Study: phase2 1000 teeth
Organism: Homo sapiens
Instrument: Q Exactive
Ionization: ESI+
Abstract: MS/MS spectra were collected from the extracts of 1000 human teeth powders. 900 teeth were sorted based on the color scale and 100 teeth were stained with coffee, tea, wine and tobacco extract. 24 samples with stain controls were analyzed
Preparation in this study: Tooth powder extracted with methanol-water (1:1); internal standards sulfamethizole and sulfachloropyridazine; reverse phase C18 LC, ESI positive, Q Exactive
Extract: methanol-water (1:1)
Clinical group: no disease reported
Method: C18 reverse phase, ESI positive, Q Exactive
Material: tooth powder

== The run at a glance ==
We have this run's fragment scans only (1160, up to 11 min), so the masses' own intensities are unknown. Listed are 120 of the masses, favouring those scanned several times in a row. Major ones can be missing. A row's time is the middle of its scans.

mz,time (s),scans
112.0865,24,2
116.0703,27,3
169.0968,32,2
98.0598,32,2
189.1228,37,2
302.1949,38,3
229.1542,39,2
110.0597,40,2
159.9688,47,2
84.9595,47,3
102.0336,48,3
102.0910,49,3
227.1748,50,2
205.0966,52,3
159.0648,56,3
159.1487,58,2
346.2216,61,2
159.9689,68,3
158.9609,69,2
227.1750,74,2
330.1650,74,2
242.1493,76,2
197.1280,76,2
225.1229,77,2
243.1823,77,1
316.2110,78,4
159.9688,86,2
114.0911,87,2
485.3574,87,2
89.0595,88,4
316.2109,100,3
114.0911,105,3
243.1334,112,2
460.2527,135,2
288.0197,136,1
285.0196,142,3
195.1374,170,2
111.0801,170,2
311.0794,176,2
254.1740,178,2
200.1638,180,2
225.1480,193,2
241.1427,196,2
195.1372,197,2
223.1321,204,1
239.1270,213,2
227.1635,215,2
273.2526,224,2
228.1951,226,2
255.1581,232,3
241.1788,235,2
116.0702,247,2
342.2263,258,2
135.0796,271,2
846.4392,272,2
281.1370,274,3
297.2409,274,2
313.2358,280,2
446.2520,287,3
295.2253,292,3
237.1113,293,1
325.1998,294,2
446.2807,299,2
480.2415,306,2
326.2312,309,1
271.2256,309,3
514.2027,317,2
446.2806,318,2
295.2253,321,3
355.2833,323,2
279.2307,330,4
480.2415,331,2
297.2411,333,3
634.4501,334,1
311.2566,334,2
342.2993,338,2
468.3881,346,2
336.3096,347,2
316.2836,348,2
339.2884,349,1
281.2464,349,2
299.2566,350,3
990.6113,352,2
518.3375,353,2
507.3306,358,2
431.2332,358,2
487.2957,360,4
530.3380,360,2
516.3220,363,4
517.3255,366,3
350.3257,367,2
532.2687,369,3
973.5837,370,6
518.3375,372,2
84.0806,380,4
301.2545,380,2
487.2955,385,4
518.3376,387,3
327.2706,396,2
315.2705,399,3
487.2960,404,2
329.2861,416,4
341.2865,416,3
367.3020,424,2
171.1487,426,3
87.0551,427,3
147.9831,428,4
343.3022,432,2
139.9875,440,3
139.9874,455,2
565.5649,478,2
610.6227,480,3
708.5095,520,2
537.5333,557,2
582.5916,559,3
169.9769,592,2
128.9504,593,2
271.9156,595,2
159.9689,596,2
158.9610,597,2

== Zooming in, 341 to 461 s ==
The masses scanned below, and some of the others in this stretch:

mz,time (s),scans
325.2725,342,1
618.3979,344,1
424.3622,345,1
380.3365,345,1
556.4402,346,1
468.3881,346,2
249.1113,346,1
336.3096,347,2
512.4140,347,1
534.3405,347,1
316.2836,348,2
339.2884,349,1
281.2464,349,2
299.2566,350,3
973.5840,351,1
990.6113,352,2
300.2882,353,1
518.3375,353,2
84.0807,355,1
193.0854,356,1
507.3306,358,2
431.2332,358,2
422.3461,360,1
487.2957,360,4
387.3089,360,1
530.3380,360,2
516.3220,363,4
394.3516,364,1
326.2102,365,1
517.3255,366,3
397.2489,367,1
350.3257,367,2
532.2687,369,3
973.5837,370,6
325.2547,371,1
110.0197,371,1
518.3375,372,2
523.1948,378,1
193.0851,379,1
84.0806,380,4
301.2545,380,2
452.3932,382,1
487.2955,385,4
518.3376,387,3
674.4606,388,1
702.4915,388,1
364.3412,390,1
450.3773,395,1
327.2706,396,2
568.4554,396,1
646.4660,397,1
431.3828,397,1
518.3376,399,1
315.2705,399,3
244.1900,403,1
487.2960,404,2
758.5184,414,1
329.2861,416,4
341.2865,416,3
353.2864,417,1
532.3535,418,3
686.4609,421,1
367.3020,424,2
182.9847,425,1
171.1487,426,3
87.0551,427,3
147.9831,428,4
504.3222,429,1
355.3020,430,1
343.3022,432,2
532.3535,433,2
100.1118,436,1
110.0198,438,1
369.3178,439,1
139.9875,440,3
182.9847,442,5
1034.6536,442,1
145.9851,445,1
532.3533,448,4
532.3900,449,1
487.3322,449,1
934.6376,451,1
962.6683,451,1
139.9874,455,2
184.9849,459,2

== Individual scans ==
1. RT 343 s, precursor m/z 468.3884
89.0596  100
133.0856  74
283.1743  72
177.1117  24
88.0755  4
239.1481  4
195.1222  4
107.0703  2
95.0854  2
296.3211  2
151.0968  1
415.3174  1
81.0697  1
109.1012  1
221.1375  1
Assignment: Ion C24H54NO7+, likely [M+NH4]+ of C24H50O7; structure open. Estimated probability 0.84. Likely class: Organooxygen compounds.
Peak assignments: 283.1743 = C12H27O7+
Candidates for C24H50O7 [M+NH4]+, with the chance of each: Hexaethylene glycol monododecyl ether, CCCCCCCCCCCCOCCOCCOCCOCCOCCOCCO: 0.38 | CCCCCCCCCCC(C)OCCOCCOCCOCCOCCOCCO (in silico): 0.05 | something else: 0.57

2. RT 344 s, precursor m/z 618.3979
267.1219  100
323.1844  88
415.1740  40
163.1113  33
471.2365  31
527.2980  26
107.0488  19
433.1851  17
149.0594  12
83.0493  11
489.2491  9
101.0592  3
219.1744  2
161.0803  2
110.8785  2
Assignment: Ion C35H56NO8+, likely [M+NH4]+ of C35H52O8; structure open. Estimated probability 0.83.
Peak assignments: 489.2491 = C27H37O8+ | 433.1851 = C23H29O8+ | 323.1844 = C18H27O5+ | 267.1219 = C14H19O5+ | 163.1113 = C11H15O+ | 149.0594 = C9H9O2+ | 107.0488 = C7H7O+ | 83.0493 = C5H7O+
Candidates for C35H52O8 [M+NH4]+, with the chance of each: CC(C)(C)c1cc(CCC(=O)OCC(CO)(CO)COC(=O)CCc2cc(C(C)(C)C)c(O)c(C(C)(C)C)c2)ccc1O (in silico): 0.16 | something else: 0.84

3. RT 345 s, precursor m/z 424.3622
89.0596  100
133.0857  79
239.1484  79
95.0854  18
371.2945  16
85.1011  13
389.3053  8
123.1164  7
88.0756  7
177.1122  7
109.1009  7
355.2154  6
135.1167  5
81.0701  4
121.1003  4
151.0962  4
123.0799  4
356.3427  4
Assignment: [M+NH4]+ of C22H46O6; probably Laureth-5, CCCCCCCCCCCCOCCOCCOCCOCCOCCO or a near isomer. Estimated probability 0.73. Likely class: Organooxygen compounds.
Peak assignments: 239.1484 = C10H23O6+ | 151.0962 = C6H15O4+ | 135.1167 = C10H15+ | 123.1164 = C9H15+ | 123.0799 = C8H11O+ | 121.1003 = C9H13+ | 109.1009 = C8H13+ | 95.0854 = C7H11+ | 85.1011 = C6H13+ | 81.0701 = C6H9+
Candidates for C22H46O6 [M+NH4]+, with the chance of each: Laureth-5, CCCCCCCCCCCCOCCOCCOCCOCCOCCO: 0.18 | CCCCCCCCCCC(C)OCCOCCOCCOCCOCCO: 0.08 | CCCCCCCCCC(CC)OCCOCCOCCOCCOCCO: 0.05 | something else: 0.69

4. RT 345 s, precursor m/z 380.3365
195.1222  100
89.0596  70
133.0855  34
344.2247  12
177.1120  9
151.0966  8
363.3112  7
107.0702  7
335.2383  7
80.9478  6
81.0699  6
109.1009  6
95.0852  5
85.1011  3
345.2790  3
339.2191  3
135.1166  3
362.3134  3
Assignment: Tentatively 3,6,9,12-Tetraoxatetracosan-1-ol, CCCCCCCCCCCCOCCOCCOCCOCCO or a related isomer (C20H42O5, [M+NH4]+). Estimated probability 0.67. Likely class: Organooxygen compounds.
Peak assignments: 363.3112 = C20H43O5+ | 195.1222 = C8H19O5+ | 151.0966 = C6H15O4+ | 109.1009 = C8H13+ | 107.0702 = C4H11O3+ | 95.0852 = C7H11+ | 81.0699 = C6H9+

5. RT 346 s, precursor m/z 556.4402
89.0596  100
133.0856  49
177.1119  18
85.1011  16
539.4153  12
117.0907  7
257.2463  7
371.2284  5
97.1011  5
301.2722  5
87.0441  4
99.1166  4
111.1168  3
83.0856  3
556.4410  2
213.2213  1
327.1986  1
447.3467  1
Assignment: Tentatively Octaethylene glycol monododecyl ether, CCCCCCCCCCCCOCCOCCOCCOCCOCCOCCOCCOCCO or a related isomer (C28H58O9, [M+NH4]+). Estimated probability 0.58. Likely class: Organooxygen compounds.
Peak assignments: 556.4410 = C28H62NO9+ precursor | 539.4153 = C28H59O9+ | 371.2284 = C16H35O9+ | 301.2722 = C18H37O3+ | 257.2463 = C16H33O2+ | 177.1119 = C8H17O4+ | 133.0856 = C6H13O3+ | 117.0907 = C6H13O2+ | 97.1011 = C7H13+ | 89.0596 = C4H9O2+ | 87.0441 = C4H7O2+ | 85.1011 = C6H13+

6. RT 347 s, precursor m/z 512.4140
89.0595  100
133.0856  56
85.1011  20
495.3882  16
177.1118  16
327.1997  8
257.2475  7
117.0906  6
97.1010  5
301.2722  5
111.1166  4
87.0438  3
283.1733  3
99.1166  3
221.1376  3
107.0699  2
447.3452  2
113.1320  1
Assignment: [M+NH4]+ of C26H54O8; probably Dodecylheptaglycol, CCCCCCCCCCCCOCCOCCOCCOCCOCCOCCOCCO or a near isomer. Estimated probability 0.70. Likely class: Organooxygen compounds.
Peak assignments: 495.3882 = C26H55O8+ | 327.1997 = C14H31O8+ | 257.2475 = C16H33O2+ | 177.1118 = C8H17O4+ | 133.0856 = C6H13O3+ | 117.0906 = C6H13O2+ | 97.1010 = C7H13+ | 89.0595 = C4H9O2+ | 85.1011 = C6H13+

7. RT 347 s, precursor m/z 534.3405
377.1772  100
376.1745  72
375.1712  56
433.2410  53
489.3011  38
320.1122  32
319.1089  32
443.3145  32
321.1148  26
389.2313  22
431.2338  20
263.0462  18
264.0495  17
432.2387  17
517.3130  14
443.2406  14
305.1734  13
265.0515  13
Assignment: The ion is C30H48NO7+. This scan alone may not settle the call.

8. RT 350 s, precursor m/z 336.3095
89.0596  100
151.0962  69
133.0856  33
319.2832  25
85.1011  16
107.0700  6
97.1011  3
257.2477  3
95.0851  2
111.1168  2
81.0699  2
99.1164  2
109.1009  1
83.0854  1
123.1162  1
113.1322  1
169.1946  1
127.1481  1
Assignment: [M+NH4]+ of C18H38O4; probably Triethylene Glycol Monododecyl Ether, CCCCCCCCCCCCOCCOCCOCCO or a near isomer. Estimated probability 0.72. Likely class: Organooxygen compounds.
Peak assignments: 319.2832 = C18H39O4+ | 151.0962 = C6H15O4+ | 107.0700 = C4H11O3+ | 85.1011 = C6H13+

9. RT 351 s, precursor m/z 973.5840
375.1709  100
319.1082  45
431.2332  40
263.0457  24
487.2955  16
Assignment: Ion formula probably C58H87O8P2+. Estimated probability 0.83.
Peak assignments: 375.1709 = C21H28O4P+ | 319.1082 = C17H20O4P+ | 263.0457 = C13H12O4P+

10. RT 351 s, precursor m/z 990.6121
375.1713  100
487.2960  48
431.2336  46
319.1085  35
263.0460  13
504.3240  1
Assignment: Ion formula probably C58H90NO8P2+. Another ion of the same compound would help confirm this. Estimated probability 0.65.
Peak assignments: 487.2960 = C29H44O4P+ | 431.2336 = C25H36O4P+ | 375.1713 = C21H28O4P+ | 319.1085 = C17H20O4P+ | 263.0460 = C13H12O4P+

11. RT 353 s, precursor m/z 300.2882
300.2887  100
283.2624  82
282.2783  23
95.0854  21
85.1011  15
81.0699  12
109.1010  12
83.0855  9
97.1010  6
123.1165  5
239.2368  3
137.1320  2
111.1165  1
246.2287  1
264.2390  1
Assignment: [M+H]+ of C18H37NO2; probably Palmitoylethanolamide, CCCCCCCCCCCCCCCC(=O)NCCO or a near isomer. Estimated probability 0.76. Likely class: Organonitrogen compounds.
Peak assignments: 300.2887 = C18H38NO2+ precursor | 283.2624 = C18H35O2+ | 282.2783 = C18H36NO+ | 239.2368 = C16H31O+ | 123.1165 = C9H15+ | 109.1010 = C8H13+ | 97.1010 = C7H13+ | 95.0854 = C7H11+ | 85.1011 = C6H13+ | 83.0855 = C6H11+ | 81.0699 = C6H9+

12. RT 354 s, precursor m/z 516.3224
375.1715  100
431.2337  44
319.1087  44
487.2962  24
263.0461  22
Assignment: Ion formula probably C32H42N3O3+. This scan alone may not settle the call.

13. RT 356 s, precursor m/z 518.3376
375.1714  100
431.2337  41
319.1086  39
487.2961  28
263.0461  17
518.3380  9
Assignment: Losses from the precursor: CH5N to 487.2961. Ranked ion formulas (unconfirmed): C30H49NO4P+, score 0.39. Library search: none.

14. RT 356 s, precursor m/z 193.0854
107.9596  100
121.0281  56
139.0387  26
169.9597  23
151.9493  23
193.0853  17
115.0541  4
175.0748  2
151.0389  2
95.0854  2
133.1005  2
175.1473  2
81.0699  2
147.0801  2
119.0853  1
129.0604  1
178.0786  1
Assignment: The ion is C11H13O3+. This scan alone may not settle the call. Some main peaks are unassigned, so the spectrum may be mixed.

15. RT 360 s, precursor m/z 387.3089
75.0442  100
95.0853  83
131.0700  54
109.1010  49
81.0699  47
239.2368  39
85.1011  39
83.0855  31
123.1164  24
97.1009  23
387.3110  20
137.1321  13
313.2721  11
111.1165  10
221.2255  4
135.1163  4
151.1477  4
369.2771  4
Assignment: Ion C22H43O5+, likely [M+H]+ of C22H42O5; structure open. Estimated probability 0.73.
Peak assignments: 387.3110 = C22H43O5+ precursor | 313.2721 = C19H37O3+ | 239.2368 = C16H31O+ | 221.2255 = C16H29+ | 151.1477 = C11H19+ | 137.1321 = C10H17+ | 135.1163 = C10H15+ | 131.0700 = C6H11O3+ | 123.1164 = C9H15+ | 111.1165 = C8H15+ | 109.1010 = C8H13+ | 97.1009 = C7H13+ | 95.0853 = C7H11+ | 85.1011 = C6H13+ | 83.0855 = C6H11+ | 81.0699 = C6H9+ | 75.0442 = C3H7O2+
Candidates for C22H44O6 [M+H-H2O]+, with the chance of each: [3-(2,3-dihydroxypropoxy)-2-hydroxypropyl] hexadecanoate, CCCCCCCCCCCCCCCC(=O)OCC(O)COCC(O)CO: 0.05 | something else: 0.95

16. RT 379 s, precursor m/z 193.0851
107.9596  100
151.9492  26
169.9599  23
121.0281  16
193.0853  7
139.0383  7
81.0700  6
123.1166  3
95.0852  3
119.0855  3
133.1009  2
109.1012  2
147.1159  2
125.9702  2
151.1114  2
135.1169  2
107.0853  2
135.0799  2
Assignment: The ion is C11H13O3+. This scan alone may not settle the call. Some main peaks are unassigned, so the spectrum may be mixed.

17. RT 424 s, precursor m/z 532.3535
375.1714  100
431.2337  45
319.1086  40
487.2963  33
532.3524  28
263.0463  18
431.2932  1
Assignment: Losses from the precursor: C2H7N to 487.2963. Ranked ion formulas (unconfirmed): C31H51NO4P+, score 0.41. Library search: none.

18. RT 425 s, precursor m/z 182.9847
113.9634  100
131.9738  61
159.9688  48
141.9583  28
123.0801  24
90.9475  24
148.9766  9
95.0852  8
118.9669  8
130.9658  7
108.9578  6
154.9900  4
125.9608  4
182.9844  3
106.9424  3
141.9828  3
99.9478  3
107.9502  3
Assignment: Likely inorganic or metal-containing ion. Estimated probability 0.80.

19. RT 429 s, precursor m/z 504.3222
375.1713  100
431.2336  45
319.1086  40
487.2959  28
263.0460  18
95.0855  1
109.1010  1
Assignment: Tentatively CC(C)(C)c1cc2c(c(C(C)(C)C)c1)OP(=O)(O)Oc1c(cc(C(C)(C)C)cc1C(C)(C)C)C2 (C29H43O4P, [M+NH4]+). Estimated probability 0.63.
Peak assignments: 487.2959 = C29H44O4P+ | 431.2336 = C25H36O4P+ | 375.1713 = C21H28O4P+ | 319.1086 = C17H20O4P+ | 263.0460 = C13H12O4P+
Candidates for C29H43O4P [M+NH4]+, with the chance of each: CC(C)(C)c1cc2c(c(C(C)(C)C)c1)OP(=O)(O)Oc1c(cc(C(C)(C)C)cc1C(C)(C)C)C2: 0.63 | something else: 0.37

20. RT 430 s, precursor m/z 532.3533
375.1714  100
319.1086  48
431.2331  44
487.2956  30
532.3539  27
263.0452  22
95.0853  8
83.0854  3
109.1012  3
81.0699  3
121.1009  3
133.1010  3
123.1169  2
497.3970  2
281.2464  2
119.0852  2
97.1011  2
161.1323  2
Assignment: Losses from the precursor: C2H7N to 487.2956. Ranked ion formulas (unconfirmed): C31H51NO4P+, score 0.81. If right, neutral C31H50NO4P, [M+H]+. Under C31H51NO4P+: assigned ions: 487.2956 C29H44O4P+, 431.2331 C25H36O4P+, 375.1714 C21H28O4P+, 319.1086 C17H20O4P+, 263.0452 C13H12O4P+, 95.0853 C7H11+. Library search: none.

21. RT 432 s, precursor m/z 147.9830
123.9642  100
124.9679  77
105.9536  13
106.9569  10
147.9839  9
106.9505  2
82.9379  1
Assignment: Likely inorganic or metal-containing ion. Estimated probability 0.80.

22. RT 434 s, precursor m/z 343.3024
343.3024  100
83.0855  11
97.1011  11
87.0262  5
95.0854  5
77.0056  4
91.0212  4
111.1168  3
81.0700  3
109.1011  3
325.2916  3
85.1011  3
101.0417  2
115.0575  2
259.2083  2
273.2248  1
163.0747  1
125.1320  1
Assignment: Losses from the precursor: H2O to 325.2916. Small ions: 125.1320 C9H17+, 111.1168 C8H15+, 109.1011 C8H13+, 97.1011 C7H13+, 95.0854 C7H11+, 85.1011 C6H13+, 83.0855 C6H11+, 81.0700 C6H9+. Ranked ion formulas (unconfirmed): C21H43OS+, score 0.33. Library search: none.

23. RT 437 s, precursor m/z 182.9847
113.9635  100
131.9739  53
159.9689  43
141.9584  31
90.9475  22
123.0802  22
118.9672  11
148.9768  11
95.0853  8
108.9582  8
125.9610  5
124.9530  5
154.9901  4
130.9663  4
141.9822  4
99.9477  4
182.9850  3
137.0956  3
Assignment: Likely inorganic or metal-containing ion. Estimated probability 0.80.

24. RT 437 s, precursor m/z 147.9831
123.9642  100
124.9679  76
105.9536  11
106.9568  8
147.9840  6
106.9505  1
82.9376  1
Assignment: Likely inorganic or metal-containing ion. Estimated probability 0.80.

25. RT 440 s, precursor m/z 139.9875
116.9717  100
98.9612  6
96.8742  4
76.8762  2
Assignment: Likely inorganic or metal-containing ion. Estimated probability 0.65.

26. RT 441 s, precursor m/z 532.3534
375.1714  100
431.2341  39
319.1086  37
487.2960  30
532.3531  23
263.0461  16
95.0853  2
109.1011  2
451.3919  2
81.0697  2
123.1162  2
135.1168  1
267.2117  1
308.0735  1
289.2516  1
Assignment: Losses from the precursor: C2H7N to 487.2960. Ranked ion formulas (unconfirmed): C31H51NO4P+, score 0.60. If right, neutral C31H50NO4P, [M+H]+. Under C31H51NO4P+: fragment formulas: 487.2960 C29H44O4P+, 431.2341 C25H36O4P+, 375.1714 C21H28O4P+, 319.1086 C17H20O4P+, 263.0461 C13H12O4P+. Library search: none.

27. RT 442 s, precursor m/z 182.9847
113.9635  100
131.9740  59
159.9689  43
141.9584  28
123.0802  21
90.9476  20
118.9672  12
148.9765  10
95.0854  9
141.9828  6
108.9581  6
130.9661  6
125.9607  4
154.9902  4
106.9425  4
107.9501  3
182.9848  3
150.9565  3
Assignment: Likely inorganic or metal-containing ion. Estimated probability 0.80.

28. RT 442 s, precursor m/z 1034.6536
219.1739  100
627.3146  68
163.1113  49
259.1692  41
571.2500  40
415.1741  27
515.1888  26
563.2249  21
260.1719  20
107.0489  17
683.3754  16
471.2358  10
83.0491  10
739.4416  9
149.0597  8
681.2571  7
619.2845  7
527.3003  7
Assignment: Small ions: 163.1113 C11H15O+, 107.0489 C7H7O+, 83.0491 C5H7O+. No formula scored well. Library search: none.

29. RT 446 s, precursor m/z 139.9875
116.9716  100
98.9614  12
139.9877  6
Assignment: Likely inorganic or metal-containing ion. This scan alone may not settle the call. Estimated probability 0.78.

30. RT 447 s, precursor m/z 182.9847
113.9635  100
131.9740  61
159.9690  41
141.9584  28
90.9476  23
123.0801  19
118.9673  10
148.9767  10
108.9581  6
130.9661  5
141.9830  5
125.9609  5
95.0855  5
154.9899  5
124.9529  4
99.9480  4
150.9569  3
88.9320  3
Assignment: Likely inorganic or metal-containing ion. Estimated probability 0.80.

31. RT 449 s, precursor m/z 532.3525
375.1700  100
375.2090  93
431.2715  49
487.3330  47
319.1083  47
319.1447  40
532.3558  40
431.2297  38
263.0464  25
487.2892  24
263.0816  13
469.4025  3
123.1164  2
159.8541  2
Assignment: Losses from the precursor: CH3NO to 487.3330. Ranked ion formulas (unconfirmed): C31H51NO4P+, score 0.70. If right, neutral C31H50NO4P, [M+H]+. Under C31H51NO4P+: fragment formulas: 487.3330 C30H48O3P+, 431.2715 C26H40O3P+, 375.2090 C22H32O3P+, 375.1700 C21H28O4P+, 319.1447 C18H24O3P+, 319.1083 C17H20O4P+, 263.0816 C14H16O3P+, 263.0464 C13H12O4P+. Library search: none.

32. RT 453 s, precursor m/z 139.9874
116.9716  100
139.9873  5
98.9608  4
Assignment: Likely inorganic or metal-containing ion. This scan alone may not settle the call. Estimated probability 0.78.

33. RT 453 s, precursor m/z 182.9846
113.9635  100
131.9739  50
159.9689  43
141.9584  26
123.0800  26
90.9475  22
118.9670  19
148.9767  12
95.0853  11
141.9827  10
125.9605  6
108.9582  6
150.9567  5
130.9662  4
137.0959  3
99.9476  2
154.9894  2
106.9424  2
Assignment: Likely inorganic or metal-containing ion. Estimated probability 0.80.

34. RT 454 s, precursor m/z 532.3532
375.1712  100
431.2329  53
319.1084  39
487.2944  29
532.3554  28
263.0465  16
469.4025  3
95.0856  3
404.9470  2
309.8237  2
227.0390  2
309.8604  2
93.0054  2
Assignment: Losses from the precursor: C2H7N to 487.2944. Ranked ion formulas (unconfirmed): C31H51NO4P+, score 0.35. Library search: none.

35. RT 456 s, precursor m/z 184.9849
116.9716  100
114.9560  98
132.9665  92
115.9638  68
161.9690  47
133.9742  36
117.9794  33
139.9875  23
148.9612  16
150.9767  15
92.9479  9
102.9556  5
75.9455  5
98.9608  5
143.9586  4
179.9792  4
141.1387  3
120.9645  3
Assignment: Likely inorganic or metal-containing ion. Estimated probability 0.80.

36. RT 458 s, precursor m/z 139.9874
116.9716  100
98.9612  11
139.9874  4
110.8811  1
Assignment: Likely inorganic or metal-containing ion. This scan alone may not settle the call. Estimated probability 0.78.

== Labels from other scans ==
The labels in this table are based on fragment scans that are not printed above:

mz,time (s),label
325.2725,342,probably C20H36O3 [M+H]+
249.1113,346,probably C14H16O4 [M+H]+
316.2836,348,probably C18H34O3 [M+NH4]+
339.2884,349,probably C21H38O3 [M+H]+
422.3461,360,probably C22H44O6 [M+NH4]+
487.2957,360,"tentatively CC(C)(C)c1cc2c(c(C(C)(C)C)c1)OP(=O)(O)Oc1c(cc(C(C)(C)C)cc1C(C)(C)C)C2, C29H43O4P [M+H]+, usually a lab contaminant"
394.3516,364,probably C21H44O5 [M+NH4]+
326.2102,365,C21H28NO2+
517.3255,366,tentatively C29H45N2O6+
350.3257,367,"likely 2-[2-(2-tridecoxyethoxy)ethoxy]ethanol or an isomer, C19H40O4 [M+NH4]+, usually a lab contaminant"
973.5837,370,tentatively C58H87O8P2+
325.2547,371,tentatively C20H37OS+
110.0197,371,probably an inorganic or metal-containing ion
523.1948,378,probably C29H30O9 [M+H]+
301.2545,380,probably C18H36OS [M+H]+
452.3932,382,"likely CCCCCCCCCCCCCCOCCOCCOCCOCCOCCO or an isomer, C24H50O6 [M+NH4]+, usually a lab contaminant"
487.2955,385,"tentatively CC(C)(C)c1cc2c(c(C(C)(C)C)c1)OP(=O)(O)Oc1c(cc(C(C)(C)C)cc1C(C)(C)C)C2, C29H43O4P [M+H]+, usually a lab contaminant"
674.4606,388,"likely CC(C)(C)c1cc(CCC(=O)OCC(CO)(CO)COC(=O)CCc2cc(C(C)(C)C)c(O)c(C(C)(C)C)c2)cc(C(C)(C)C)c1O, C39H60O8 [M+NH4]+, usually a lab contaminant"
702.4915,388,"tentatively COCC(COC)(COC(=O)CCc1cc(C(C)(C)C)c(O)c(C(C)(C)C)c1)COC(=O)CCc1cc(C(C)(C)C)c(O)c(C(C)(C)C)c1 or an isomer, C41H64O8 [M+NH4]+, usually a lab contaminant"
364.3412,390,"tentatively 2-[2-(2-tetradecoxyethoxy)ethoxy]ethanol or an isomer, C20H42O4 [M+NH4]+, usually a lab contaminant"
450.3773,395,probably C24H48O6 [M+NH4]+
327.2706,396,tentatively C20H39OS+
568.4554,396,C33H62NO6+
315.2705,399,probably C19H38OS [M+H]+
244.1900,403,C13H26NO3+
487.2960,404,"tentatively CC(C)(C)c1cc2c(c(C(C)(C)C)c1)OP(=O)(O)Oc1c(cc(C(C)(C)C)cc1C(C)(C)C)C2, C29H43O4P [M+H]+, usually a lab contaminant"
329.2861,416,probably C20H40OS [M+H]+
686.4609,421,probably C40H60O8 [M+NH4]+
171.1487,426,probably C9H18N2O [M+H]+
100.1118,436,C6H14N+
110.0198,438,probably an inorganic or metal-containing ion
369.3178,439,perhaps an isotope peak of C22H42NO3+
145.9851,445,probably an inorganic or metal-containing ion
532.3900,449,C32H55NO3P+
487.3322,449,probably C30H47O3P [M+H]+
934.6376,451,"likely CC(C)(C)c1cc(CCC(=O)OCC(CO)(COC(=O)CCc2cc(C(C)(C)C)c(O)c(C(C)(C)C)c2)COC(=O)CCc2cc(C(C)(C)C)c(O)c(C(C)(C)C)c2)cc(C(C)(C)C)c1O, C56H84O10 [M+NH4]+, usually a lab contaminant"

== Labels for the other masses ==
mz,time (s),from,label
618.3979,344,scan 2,probably C35H52O8 [M+NH4]+
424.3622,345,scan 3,"likely Laureth-5 or an isomer, C22H46O6 [M+NH4]+, usually a lab contaminant"
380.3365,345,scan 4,"tentatively 3,6,9,12-Tetraoxatetracosan-1-ol or an isomer, C20H42O5 [M+NH4]+, usually a lab contaminant"
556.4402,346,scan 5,"tentatively Octaethylene glycol monododecyl ether or an isomer, C28H58O9 [M+NH4]+, usually a lab contaminant"
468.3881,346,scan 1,"probably C24H50O7 [M+NH4]+, in a PEG-type series, so probably a contaminant"
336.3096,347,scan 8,"likely Triethylene Glycol Monododecyl Ether or an isomer, C18H38O4 [M+NH4]+, usually a lab contaminant"
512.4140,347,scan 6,"likely Dodecylheptaglycol or an isomer, C26H54O8 [M+NH4]+, usually a lab contaminant"
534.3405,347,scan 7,probably C30H48NO7+
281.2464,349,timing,probably [M+H-H2O]+ of the molecule that gives 316.2836 (C18H34O3)
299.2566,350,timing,probably [M+H]+ of the molecule that gives 316.2836 (C18H34O3)
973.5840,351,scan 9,tentatively C58H87O8P2+
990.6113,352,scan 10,tentatively C58H90NO8P2+
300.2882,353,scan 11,"likely Palmitoylethanolamide or an isomer, C18H37NO2 [M+H]+"
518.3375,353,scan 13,not assigned
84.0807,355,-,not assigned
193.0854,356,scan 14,probably C11H13O3+ (the spectrum may be mixed)
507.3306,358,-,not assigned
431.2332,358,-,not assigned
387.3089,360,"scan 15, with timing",probably [M+H-H2O]+ of the molecule that gives 422.3461 (C22H44O6)
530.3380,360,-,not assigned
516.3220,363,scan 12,tentatively C32H42N3O3+
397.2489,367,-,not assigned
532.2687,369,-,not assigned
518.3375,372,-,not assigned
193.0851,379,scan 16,probably C11H13O3+ (the spectrum may be mixed)
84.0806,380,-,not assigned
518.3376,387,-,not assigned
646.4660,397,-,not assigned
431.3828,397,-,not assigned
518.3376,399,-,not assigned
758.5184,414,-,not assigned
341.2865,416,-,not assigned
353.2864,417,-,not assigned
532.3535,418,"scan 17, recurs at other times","not assigned (perhaps background, or a peak's tail)"
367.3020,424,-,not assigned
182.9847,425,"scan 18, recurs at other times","probably an inorganic or metal-containing ion (perhaps background, or a peak's tail)"
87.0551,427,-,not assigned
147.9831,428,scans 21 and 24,probably an inorganic or metal-containing ion
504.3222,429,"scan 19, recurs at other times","tentatively CC(C)(C)c1cc2c(c(C(C)(C)C)c1)OP(=O)(O)Oc1c(cc(C(C)(C)C)cc1C(C)(C)C)C2, C29H43O4P [M+NH4]+, usually a lab contaminant (perhaps background, or a peak's tail)"
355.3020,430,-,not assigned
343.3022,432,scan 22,not assigned
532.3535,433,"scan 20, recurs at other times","not assigned (perhaps background, or a peak's tail)"
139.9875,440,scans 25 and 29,probably an inorganic or metal-containing ion
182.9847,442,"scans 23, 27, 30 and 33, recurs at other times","probably an inorganic or metal-containing ion (perhaps background, or a peak's tail)"
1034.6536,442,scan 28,not assigned
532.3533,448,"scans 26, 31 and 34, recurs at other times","not assigned (perhaps background, or a peak's tail)"
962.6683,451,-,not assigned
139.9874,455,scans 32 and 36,probably an inorganic or metal-containing ion
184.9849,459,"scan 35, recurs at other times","probably an inorganic or metal-containing ion (perhaps background, or a peak's tail)"

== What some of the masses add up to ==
- At 348 s, 3 masses probably come from one molecule, C18H34O3: 316.2836 [M+NH4]+, 299.2566 [M+H]+ and 281.2464 [M+H-H2O]+.
- At 360 s, 2 masses probably come from one molecule, C22H44O6: 422.3461 [M+NH4]+ and 387.3089 [M+H-H2O]+.